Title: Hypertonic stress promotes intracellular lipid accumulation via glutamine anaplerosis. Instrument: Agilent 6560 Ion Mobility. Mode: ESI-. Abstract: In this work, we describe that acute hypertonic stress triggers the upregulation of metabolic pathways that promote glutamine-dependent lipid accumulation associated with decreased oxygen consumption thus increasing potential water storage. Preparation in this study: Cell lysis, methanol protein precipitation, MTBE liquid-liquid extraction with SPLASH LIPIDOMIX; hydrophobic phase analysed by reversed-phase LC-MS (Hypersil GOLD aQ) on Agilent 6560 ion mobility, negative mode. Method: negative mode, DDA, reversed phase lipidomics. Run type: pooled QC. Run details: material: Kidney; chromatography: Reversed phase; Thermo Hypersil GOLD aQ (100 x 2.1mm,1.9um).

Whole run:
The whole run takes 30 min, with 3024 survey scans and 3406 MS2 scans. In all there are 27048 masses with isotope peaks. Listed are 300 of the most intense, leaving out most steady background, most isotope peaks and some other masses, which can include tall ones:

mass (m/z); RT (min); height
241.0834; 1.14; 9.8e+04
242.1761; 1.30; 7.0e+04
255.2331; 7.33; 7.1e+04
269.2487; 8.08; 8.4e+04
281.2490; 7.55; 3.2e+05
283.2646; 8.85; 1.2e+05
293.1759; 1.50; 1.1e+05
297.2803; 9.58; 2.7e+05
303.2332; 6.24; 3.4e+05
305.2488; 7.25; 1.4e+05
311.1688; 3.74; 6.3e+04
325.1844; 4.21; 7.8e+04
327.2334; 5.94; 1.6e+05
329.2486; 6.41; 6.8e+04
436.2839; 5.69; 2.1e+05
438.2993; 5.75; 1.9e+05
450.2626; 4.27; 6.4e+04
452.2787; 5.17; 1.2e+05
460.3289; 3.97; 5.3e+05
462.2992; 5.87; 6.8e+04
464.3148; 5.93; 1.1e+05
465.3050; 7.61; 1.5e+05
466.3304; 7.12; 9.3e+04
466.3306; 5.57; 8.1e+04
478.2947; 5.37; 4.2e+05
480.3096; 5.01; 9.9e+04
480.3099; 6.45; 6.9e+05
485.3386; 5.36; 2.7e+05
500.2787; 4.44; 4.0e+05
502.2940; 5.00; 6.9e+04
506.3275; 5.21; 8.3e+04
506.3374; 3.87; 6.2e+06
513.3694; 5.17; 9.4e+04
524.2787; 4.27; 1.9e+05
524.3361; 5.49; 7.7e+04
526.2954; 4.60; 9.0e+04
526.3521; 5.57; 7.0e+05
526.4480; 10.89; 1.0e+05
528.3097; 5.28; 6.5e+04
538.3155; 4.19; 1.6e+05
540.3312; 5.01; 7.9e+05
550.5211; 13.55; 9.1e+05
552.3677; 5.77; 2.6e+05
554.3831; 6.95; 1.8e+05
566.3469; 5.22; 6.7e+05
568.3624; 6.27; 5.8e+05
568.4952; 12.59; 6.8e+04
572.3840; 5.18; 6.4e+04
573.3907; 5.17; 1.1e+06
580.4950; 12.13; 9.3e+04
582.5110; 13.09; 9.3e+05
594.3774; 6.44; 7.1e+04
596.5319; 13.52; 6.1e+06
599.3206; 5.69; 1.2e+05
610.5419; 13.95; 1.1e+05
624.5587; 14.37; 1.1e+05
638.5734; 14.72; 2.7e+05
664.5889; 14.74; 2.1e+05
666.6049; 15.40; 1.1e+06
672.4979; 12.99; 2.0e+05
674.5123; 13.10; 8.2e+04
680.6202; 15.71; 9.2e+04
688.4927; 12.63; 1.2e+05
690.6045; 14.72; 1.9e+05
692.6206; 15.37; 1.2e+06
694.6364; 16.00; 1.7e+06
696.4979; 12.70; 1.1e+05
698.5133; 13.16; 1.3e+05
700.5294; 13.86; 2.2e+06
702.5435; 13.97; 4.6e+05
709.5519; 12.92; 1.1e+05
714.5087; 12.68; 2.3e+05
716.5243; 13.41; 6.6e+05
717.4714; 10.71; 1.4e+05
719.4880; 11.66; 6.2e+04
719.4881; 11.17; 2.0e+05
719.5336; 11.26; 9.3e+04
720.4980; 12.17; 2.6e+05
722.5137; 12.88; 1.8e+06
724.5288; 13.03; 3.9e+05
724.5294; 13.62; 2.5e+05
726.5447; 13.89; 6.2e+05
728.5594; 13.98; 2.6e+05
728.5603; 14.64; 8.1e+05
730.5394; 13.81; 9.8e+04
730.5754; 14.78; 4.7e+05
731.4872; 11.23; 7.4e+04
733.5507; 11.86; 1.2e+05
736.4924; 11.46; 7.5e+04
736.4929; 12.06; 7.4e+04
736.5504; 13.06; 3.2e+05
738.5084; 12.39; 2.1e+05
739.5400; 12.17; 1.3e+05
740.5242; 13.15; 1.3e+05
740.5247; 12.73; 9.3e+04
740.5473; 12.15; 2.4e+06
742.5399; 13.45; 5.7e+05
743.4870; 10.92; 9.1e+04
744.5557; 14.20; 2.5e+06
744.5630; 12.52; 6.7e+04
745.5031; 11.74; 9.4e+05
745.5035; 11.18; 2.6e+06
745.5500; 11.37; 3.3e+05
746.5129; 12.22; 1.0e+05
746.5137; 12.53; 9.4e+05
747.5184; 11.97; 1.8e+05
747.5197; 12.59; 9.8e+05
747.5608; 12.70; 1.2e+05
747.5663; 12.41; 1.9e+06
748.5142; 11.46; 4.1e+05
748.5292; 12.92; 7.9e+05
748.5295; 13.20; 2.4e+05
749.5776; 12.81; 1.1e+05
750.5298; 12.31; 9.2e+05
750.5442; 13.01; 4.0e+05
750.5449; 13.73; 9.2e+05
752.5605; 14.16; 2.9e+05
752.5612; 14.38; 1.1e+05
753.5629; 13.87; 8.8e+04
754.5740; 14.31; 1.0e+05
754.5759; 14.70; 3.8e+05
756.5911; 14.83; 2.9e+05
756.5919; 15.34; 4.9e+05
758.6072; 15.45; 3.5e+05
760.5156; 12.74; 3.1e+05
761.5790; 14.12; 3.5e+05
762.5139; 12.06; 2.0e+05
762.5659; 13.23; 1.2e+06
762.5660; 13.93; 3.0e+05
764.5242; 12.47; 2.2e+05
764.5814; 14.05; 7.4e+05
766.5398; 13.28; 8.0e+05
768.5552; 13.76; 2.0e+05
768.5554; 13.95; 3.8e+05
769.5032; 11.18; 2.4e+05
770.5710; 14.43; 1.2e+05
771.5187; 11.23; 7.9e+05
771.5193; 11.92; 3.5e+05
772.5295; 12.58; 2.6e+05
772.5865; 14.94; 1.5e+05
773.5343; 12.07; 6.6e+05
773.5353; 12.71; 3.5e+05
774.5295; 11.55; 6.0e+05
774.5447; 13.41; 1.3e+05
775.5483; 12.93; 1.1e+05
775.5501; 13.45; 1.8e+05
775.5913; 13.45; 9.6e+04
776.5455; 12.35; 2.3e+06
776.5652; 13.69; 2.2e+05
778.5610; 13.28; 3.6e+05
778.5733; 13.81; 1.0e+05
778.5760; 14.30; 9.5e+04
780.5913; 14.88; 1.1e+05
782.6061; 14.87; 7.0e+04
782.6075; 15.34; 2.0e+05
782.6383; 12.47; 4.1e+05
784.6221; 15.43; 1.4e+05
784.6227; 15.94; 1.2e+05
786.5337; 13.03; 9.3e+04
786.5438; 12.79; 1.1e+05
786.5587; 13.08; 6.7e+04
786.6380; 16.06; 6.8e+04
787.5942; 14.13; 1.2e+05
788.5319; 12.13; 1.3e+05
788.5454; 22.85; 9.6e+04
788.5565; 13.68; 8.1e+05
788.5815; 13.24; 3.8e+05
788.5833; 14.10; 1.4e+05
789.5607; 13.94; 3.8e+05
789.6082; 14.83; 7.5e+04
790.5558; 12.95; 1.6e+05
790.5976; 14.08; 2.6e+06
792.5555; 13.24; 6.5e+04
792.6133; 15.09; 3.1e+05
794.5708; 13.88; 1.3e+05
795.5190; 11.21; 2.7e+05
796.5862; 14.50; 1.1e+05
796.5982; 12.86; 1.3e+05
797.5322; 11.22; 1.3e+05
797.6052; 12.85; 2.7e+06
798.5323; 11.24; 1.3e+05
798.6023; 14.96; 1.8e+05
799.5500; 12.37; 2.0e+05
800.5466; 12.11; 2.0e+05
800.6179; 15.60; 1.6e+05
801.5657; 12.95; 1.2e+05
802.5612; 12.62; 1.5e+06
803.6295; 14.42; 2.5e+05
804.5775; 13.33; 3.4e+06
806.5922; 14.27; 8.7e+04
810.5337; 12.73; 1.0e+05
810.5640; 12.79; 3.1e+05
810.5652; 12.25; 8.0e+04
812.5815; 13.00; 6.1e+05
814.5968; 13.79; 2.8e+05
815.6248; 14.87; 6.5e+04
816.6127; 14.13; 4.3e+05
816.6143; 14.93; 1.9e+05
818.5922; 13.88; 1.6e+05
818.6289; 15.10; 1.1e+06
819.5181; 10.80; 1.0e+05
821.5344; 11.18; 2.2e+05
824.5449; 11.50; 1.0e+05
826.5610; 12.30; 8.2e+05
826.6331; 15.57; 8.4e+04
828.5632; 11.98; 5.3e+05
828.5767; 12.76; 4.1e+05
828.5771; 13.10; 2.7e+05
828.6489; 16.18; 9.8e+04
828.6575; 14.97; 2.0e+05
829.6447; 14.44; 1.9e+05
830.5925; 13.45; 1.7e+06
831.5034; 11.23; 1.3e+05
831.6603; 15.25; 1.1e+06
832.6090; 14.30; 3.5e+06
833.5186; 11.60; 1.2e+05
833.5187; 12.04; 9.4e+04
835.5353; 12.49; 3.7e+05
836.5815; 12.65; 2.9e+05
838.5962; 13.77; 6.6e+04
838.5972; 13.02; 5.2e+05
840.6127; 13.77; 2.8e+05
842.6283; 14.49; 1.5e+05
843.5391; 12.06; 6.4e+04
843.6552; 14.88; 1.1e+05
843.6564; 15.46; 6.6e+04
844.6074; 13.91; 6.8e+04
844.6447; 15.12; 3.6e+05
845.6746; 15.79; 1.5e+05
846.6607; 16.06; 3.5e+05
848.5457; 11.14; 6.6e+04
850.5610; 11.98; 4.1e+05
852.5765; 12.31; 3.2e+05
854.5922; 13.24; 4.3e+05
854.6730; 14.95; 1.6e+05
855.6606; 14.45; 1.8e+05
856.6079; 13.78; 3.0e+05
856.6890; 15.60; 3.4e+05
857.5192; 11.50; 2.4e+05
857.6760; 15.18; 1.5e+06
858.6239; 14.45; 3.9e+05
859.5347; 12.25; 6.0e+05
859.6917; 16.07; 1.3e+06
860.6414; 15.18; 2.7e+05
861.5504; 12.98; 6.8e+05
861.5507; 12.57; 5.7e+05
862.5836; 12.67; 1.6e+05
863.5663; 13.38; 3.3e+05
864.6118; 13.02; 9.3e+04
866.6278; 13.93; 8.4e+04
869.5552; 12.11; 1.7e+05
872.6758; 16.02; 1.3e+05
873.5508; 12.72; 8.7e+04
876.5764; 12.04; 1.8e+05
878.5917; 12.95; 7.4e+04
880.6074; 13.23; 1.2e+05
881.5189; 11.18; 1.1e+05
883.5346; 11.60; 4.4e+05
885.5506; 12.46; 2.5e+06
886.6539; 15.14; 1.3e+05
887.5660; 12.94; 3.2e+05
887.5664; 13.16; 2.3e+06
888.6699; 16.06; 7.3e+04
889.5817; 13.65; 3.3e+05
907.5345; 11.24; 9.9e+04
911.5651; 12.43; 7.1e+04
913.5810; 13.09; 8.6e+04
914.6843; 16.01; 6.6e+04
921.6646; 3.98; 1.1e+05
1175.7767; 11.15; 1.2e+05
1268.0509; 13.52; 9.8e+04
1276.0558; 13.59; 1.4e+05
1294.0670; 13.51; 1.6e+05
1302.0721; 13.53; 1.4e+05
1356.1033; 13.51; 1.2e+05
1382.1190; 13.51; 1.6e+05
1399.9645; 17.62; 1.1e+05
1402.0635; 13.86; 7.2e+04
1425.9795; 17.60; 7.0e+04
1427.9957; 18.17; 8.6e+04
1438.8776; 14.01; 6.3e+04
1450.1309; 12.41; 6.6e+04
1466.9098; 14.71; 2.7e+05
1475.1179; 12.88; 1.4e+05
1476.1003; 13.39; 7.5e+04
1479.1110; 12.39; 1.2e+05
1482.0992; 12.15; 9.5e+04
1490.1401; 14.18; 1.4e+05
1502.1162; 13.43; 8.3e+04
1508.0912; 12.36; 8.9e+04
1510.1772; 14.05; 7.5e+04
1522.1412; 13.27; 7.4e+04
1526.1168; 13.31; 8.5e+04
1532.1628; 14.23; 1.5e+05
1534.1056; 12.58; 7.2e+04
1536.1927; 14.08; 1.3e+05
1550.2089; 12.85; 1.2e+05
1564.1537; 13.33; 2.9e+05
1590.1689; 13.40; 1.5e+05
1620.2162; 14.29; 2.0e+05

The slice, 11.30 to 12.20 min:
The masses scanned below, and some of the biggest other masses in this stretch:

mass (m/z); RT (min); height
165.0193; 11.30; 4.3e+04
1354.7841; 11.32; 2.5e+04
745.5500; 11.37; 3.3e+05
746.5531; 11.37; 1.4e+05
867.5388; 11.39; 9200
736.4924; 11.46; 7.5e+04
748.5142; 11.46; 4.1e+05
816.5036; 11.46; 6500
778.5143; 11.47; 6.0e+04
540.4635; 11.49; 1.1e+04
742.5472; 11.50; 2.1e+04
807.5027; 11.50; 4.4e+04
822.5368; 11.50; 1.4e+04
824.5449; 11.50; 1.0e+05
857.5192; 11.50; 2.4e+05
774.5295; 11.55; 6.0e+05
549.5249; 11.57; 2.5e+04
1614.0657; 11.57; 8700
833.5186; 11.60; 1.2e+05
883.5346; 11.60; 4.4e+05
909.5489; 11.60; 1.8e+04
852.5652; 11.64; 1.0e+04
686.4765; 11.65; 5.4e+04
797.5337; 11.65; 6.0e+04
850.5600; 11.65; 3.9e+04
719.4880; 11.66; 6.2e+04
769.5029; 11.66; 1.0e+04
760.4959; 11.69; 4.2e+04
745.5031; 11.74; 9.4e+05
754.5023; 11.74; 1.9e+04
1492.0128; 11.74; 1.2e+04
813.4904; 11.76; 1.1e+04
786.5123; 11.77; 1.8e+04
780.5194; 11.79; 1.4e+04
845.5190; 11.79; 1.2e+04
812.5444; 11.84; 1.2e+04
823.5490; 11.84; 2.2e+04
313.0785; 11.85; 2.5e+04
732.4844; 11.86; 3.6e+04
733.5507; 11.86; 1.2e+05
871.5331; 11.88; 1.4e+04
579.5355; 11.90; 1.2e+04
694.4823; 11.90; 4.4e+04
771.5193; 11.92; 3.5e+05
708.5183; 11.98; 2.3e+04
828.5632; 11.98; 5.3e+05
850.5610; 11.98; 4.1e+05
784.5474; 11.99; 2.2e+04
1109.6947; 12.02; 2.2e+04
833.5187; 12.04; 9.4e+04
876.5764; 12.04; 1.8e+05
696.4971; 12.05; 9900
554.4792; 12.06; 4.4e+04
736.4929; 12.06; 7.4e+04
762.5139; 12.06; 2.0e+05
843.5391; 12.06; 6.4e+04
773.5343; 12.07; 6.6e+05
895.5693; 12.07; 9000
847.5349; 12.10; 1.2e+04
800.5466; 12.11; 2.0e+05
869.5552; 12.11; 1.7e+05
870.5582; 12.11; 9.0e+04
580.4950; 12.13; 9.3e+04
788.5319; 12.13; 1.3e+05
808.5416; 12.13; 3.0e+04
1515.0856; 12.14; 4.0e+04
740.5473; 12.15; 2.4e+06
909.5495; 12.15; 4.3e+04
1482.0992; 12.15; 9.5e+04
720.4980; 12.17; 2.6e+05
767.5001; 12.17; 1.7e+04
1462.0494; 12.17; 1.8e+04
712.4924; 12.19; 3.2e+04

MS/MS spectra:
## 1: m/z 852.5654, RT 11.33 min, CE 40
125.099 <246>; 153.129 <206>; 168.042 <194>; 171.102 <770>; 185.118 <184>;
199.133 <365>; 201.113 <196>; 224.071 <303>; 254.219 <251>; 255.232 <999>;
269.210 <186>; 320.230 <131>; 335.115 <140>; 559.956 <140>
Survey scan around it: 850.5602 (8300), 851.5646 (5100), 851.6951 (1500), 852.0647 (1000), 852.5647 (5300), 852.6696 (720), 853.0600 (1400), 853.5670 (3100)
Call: Unassigned.

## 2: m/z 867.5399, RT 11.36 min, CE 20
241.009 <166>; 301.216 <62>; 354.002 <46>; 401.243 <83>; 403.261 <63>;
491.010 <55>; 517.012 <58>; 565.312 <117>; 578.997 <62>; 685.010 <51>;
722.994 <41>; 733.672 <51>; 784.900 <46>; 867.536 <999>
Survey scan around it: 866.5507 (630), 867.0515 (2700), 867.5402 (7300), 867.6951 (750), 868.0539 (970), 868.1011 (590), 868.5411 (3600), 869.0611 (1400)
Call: Best ion formula, uncertain: C47H80O12P-. Another ion of the same compound would help confirm this.

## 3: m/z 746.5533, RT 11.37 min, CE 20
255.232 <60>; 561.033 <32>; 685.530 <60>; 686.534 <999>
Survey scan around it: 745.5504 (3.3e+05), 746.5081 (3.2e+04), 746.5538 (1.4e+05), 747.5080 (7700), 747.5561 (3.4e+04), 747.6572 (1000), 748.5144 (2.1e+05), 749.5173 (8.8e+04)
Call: Likely the lipid SM 34:2;O2 (C39H77N2O6P, [M+HCOO]-). What was isolated is the M+1 isotope of that ion. Confidence 0.87.

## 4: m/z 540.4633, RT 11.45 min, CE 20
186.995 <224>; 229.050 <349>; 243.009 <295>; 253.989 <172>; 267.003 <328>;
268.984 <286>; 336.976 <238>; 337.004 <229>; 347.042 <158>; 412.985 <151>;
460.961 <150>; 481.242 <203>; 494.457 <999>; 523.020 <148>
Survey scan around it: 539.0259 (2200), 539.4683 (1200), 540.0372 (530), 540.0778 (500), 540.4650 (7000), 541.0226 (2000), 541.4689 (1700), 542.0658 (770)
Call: Best ion formula, uncertain: C32H62NO5-. Some main peaks are unassigned, so the spectrum may be mixed.

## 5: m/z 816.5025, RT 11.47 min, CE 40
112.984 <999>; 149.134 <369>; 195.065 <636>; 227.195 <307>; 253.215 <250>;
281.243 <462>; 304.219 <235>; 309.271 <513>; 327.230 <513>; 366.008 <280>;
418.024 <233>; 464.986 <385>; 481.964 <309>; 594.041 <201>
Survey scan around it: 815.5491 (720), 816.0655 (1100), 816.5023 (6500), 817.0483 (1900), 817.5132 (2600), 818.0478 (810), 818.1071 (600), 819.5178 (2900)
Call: Best ion formula, uncertain: C42H75NO12P-.

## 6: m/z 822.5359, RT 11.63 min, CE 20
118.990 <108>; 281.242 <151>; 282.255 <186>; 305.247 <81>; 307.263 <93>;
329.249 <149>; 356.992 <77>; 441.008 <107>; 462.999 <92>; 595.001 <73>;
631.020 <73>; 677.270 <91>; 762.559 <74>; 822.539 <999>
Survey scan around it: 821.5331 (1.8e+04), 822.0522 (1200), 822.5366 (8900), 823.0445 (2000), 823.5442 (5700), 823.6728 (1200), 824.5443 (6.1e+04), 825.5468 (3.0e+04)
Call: Best ion formula, uncertain: C46H78O10P-. What was isolated is the M+1 isotope of that ion.

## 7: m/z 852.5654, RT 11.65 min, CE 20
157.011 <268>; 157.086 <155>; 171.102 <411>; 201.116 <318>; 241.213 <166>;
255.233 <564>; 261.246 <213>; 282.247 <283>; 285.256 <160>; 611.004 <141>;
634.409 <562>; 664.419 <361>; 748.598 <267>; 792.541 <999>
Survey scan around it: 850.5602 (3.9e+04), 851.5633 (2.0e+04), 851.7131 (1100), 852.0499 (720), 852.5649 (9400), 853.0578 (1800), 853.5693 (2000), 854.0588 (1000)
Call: Best ion formula, uncertain: C47H81NO10P-. What was isolated is the M+2 isotope of that ion.

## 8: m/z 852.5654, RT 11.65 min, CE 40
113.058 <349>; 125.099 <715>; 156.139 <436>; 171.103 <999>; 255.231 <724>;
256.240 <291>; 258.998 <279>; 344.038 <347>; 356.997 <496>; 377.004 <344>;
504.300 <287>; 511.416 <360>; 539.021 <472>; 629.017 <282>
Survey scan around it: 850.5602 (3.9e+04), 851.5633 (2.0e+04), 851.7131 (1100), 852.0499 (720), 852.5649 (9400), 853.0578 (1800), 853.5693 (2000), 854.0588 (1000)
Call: Best ion formula, uncertain: C47H81NO10P-. What was isolated is the M+2 isotope of that ion.

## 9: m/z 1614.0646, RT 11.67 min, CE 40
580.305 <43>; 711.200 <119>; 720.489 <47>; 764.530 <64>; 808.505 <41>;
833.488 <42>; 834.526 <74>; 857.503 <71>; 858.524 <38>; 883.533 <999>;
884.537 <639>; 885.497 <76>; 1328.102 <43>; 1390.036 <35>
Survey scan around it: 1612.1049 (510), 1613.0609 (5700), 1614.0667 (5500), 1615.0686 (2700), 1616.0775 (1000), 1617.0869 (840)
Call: Best ion formula, uncertain: C91H155O19P2-. Some main peaks are unassigned, so the spectrum may be mixed.

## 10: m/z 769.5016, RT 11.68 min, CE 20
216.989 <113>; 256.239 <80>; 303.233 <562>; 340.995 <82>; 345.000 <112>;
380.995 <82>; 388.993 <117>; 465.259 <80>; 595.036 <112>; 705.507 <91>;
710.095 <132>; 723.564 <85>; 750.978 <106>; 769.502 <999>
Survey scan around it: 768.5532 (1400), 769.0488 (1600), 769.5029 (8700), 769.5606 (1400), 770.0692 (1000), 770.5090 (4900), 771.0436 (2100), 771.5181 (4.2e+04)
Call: Likely formula C42H75O10P ([M-H]-, ion C42H74O10P-).

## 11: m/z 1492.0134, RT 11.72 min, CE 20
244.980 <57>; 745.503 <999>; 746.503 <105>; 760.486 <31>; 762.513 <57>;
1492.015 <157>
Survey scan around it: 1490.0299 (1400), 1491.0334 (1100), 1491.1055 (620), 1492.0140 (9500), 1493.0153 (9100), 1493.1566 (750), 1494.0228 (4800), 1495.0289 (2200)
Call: Ion formula C80H149O20P2-; adduct and structure open. Another ion of the same compound would help confirm this. Some main peaks are unassigned, so the spectrum may be mixed.

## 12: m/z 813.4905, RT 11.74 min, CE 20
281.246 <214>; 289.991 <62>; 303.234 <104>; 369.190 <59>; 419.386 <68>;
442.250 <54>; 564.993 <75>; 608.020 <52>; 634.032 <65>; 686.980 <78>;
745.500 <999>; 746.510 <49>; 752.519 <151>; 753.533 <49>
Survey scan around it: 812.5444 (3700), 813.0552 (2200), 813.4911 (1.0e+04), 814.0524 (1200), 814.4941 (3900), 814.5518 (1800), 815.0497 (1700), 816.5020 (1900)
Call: Best ion formula, uncertain: C41H75NaO12P-.
Peak assignments:
419.386 C26H52NaO2-
369.190 C19H29O7-
281.246 C16H34NaO2-

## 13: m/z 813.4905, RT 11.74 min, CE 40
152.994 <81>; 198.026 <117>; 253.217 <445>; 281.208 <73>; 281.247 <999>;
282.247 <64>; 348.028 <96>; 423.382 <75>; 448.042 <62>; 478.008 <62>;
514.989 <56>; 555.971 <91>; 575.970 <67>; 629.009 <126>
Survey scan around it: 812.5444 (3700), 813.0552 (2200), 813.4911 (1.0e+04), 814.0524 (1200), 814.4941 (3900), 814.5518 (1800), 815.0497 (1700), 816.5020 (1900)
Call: Best ion formula, uncertain: C41H75NaO12P-.
Peak assignments:
423.382 C27H51O3-
281.247 C18H33O2-
281.208 C15H30NaO3-
253.217 C16H29O2-

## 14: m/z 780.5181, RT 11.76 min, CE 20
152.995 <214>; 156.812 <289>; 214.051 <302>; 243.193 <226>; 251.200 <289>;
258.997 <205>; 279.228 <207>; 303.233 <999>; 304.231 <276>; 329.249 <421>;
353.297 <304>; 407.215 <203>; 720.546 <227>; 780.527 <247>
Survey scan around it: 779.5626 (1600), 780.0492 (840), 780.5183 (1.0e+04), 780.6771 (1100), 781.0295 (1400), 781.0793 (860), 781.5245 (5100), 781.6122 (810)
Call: Best ion formula, uncertain: C43H75NO9P-.

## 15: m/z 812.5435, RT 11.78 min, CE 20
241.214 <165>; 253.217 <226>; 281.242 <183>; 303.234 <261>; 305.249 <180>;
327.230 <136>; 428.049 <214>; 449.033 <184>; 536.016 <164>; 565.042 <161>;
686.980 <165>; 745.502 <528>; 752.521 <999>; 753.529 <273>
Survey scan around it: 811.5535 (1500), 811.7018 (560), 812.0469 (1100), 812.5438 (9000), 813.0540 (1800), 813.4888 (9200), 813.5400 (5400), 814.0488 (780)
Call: Best ion formula, uncertain: C44H79NO10P-. Confidence 0.81. Likely class: Glycerophospholipids.
Peak assignments:
753.529 C42H76NO8P-•
752.521 C42H75NO8P- (C2H4O2 lost)
745.502 C40H74O10P- (C4H5N lost)
327.230 C15H36O5P-
305.249 C20H33O2-
253.217 C16H29O2-

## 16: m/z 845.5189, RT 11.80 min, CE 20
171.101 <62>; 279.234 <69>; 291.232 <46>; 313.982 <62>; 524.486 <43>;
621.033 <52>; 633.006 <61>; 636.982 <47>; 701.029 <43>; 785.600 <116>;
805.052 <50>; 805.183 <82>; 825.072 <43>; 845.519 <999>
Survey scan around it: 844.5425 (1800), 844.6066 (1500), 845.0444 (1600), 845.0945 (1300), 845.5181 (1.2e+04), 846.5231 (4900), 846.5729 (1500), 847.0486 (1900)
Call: Best ion formula, uncertain: C44H78O13P-.

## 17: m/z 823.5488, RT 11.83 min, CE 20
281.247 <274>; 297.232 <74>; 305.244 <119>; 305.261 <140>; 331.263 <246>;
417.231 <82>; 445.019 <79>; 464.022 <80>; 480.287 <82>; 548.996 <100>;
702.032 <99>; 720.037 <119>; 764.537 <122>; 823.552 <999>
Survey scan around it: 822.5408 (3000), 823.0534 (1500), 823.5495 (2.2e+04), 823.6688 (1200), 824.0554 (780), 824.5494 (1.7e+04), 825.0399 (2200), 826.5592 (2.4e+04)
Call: phosphatidylglycerol (or its isomer BMP); PG 18:1_22:4; C46H81O10P; [M-H]-.
Peak assignments:
823.552 C46H80O10P- (precursor)
331.263 C22H35O2-
281.247 C18H33O2-

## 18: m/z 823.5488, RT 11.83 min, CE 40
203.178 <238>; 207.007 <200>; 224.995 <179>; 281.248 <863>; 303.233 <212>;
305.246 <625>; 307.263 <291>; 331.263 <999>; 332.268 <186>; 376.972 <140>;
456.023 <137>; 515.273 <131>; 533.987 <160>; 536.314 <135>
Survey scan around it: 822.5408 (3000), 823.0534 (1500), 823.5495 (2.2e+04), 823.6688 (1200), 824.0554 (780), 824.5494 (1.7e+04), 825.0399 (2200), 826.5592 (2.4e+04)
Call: [M-H]- of PG 18:1_22:4, C46H81O10P (rule-based lipid annotation).
Peak assignments:
331.263 C22H35O2-
307.263 C20H35O2-
303.233 C20H31O2-
281.248 C18H33O2-
224.995 C9H6O5P-
207.007 C6H8O6P-

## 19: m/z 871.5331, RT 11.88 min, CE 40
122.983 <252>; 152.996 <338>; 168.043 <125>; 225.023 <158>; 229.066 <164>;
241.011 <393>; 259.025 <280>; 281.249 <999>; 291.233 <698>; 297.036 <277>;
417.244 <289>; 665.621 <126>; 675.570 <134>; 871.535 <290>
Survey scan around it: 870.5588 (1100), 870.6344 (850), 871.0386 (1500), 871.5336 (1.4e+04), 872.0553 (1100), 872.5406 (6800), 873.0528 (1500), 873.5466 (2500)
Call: PI 18:1_19:3, C46H81O13P, [M-H]-; phosphatidylinositol by its class-specific fragments.
Peak assignments:
871.535 C46H80O13P- (precursor)
417.244 C28H33O3-
297.036 C9H14O9P-
291.233 C19H31O2-
259.025 C13H7O6-
241.011 C6H10O8P-
229.066 C17H9O-
168.043 C8H8O4-•
152.996 C3H6O5P-

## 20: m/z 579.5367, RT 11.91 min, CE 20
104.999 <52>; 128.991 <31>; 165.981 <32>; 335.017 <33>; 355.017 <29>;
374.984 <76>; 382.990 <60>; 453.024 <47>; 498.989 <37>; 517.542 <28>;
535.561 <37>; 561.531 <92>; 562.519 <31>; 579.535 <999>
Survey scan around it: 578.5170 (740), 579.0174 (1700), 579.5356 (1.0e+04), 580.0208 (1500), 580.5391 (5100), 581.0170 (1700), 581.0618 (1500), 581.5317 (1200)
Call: Best ion formula, uncertain: C37H71O4-. A better scan would help confirm this.

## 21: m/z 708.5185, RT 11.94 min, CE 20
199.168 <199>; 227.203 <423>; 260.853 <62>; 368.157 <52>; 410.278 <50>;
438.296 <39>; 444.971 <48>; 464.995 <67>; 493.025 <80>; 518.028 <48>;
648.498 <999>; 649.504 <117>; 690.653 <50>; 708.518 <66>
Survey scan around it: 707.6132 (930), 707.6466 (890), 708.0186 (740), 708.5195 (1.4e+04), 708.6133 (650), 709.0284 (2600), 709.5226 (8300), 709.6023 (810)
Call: Best ion formula, uncertain: C37H75NO9P-. Confidence 0.81. Likely class: Glycerophospholipids.
Peak assignments:
708.518 C37H75NO9P- (precursor)
648.498 C35H71NO7P- (C2H4O2 lost)

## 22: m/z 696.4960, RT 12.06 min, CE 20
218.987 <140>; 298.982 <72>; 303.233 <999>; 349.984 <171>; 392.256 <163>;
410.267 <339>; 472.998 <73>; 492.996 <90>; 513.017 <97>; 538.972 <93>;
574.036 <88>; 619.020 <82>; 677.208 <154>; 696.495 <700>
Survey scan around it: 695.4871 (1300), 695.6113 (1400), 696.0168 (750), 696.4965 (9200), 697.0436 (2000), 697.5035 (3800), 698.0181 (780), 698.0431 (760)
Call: Ranked ion formulas (unconfirmed): C39H71NO7P-, score 0.26.

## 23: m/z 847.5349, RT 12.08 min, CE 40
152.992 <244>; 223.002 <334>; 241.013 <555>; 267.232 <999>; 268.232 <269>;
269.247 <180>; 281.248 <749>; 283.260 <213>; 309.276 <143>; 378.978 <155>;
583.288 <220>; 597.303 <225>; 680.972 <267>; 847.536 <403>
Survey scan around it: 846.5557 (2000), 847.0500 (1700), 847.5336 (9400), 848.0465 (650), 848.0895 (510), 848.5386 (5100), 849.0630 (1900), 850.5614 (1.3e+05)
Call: PI 17:1_18:1, C44H81O13P, [M-H]-; phosphatidylinositol by its class-specific fragments. Chain lengths come from the fragments; sn-positions and double-bond positions are open.
Peak assignments:
847.536 C44H80O13P- (precursor)
597.303 C27H50O12P-
583.288 C26H48O12P-
281.248 C18H33O2-
267.232 C17H31O2-

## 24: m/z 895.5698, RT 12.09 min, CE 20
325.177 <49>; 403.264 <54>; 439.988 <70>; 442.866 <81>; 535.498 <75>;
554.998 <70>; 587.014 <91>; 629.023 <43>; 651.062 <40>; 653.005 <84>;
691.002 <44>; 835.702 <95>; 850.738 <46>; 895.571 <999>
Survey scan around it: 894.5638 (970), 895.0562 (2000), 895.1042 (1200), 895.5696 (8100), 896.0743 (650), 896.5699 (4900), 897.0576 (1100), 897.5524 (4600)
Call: Ion formula C49H84O12P-; adduct and structure open. A better scan would help confirm this.

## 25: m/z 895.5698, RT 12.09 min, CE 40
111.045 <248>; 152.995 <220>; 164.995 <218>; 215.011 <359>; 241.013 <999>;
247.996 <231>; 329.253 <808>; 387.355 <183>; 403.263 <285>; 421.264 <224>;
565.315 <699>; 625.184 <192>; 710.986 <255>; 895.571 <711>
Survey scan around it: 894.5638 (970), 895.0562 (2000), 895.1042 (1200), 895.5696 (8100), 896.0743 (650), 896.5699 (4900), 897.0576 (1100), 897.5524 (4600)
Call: Ion formula C49H84O12P-; adduct and structure open. Confidence 0.95. Likely class: Glycerophospholipids.
Peak assignments:
895.571 C49H84O12P- (precursor)
565.315 C27H50O10P-
403.263 C28H35O2-
215.011 C8H8O5P-
164.995 C4H6O5P-
152.995 C3H6O5P-
111.045 C6H7O2-

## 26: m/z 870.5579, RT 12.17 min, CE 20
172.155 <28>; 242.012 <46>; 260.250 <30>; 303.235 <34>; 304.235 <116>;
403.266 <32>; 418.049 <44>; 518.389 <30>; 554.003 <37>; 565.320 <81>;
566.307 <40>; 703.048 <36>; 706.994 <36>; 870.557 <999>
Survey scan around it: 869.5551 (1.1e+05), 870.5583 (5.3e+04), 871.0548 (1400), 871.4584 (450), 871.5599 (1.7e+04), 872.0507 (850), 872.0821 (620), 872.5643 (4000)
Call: Ion formula C47H82O12P-; adduct and structure open. What was isolated is the M+1 isotope of that ion.

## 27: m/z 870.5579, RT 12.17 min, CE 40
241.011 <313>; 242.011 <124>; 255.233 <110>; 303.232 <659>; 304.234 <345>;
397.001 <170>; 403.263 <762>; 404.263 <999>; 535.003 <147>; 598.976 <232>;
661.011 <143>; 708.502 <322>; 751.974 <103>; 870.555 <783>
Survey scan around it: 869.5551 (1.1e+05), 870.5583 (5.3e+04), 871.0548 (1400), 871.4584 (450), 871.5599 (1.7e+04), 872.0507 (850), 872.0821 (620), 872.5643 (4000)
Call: A weak lead: PI O-38:5, C47H83O12P, [M-H]-. What was isolated is the M+1 isotope of that ion. Confidence 0.68.

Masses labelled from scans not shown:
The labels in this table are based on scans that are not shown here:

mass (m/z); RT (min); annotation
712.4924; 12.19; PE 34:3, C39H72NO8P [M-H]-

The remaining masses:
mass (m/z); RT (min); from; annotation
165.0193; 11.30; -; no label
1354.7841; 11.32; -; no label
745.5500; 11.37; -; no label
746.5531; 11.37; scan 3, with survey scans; probably an isotope peak of 745.5500
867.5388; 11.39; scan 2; tentatively C47H80O12P-
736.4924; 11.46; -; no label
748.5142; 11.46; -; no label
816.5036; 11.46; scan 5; tentatively C42H75NO12P-
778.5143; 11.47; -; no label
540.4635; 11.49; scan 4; tentatively C32H62NO5- (the spectrum may be mixed)
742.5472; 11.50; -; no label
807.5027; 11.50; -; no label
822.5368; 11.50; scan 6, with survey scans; probably an isotope peak of 821.5336
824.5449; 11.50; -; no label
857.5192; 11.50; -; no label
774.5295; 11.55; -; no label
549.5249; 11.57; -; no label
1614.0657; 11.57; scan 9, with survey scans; probably an isotope peak of 1613.0632, and not the ion that its scan alone suggests
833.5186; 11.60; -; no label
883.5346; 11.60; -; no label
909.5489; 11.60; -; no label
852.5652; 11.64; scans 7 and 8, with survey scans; probably an isotope peak of 850.5600
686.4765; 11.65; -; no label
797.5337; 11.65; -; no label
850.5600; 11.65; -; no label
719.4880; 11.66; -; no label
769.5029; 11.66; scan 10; probably C42H75O10P [M-H]-
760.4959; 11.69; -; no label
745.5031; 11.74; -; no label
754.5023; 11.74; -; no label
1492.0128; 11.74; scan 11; probably C80H149O20P2- (the spectrum may be mixed)
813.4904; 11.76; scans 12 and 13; tentatively C41H75NaO12P-
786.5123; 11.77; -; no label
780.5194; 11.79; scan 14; tentatively C43H75NO9P-
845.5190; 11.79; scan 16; tentatively C44H78O13P-
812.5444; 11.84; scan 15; tentatively C44H79NO10P-
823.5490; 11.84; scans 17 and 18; PG 18:1_22:4 or its isomer BMP, C46H81O10P [M-H]-
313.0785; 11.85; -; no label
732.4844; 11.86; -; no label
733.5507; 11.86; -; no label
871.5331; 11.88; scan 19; PI 18:1_19:3, C46H81O13P [M-H]-
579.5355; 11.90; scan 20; tentatively C37H71O4-
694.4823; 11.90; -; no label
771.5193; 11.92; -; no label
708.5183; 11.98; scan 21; tentatively C37H75NO9P-
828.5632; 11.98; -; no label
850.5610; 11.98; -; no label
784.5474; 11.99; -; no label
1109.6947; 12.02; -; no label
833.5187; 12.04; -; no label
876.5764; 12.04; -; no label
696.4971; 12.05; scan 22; no label
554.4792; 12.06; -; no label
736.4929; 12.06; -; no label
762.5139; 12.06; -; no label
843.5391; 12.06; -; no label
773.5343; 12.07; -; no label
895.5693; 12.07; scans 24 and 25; probably C49H84O12P-
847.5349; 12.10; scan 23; PI 17:1_18:1, C44H81O13P [M-H]-
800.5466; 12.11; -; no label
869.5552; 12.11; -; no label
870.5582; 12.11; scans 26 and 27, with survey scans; probably an isotope peak of 869.5552
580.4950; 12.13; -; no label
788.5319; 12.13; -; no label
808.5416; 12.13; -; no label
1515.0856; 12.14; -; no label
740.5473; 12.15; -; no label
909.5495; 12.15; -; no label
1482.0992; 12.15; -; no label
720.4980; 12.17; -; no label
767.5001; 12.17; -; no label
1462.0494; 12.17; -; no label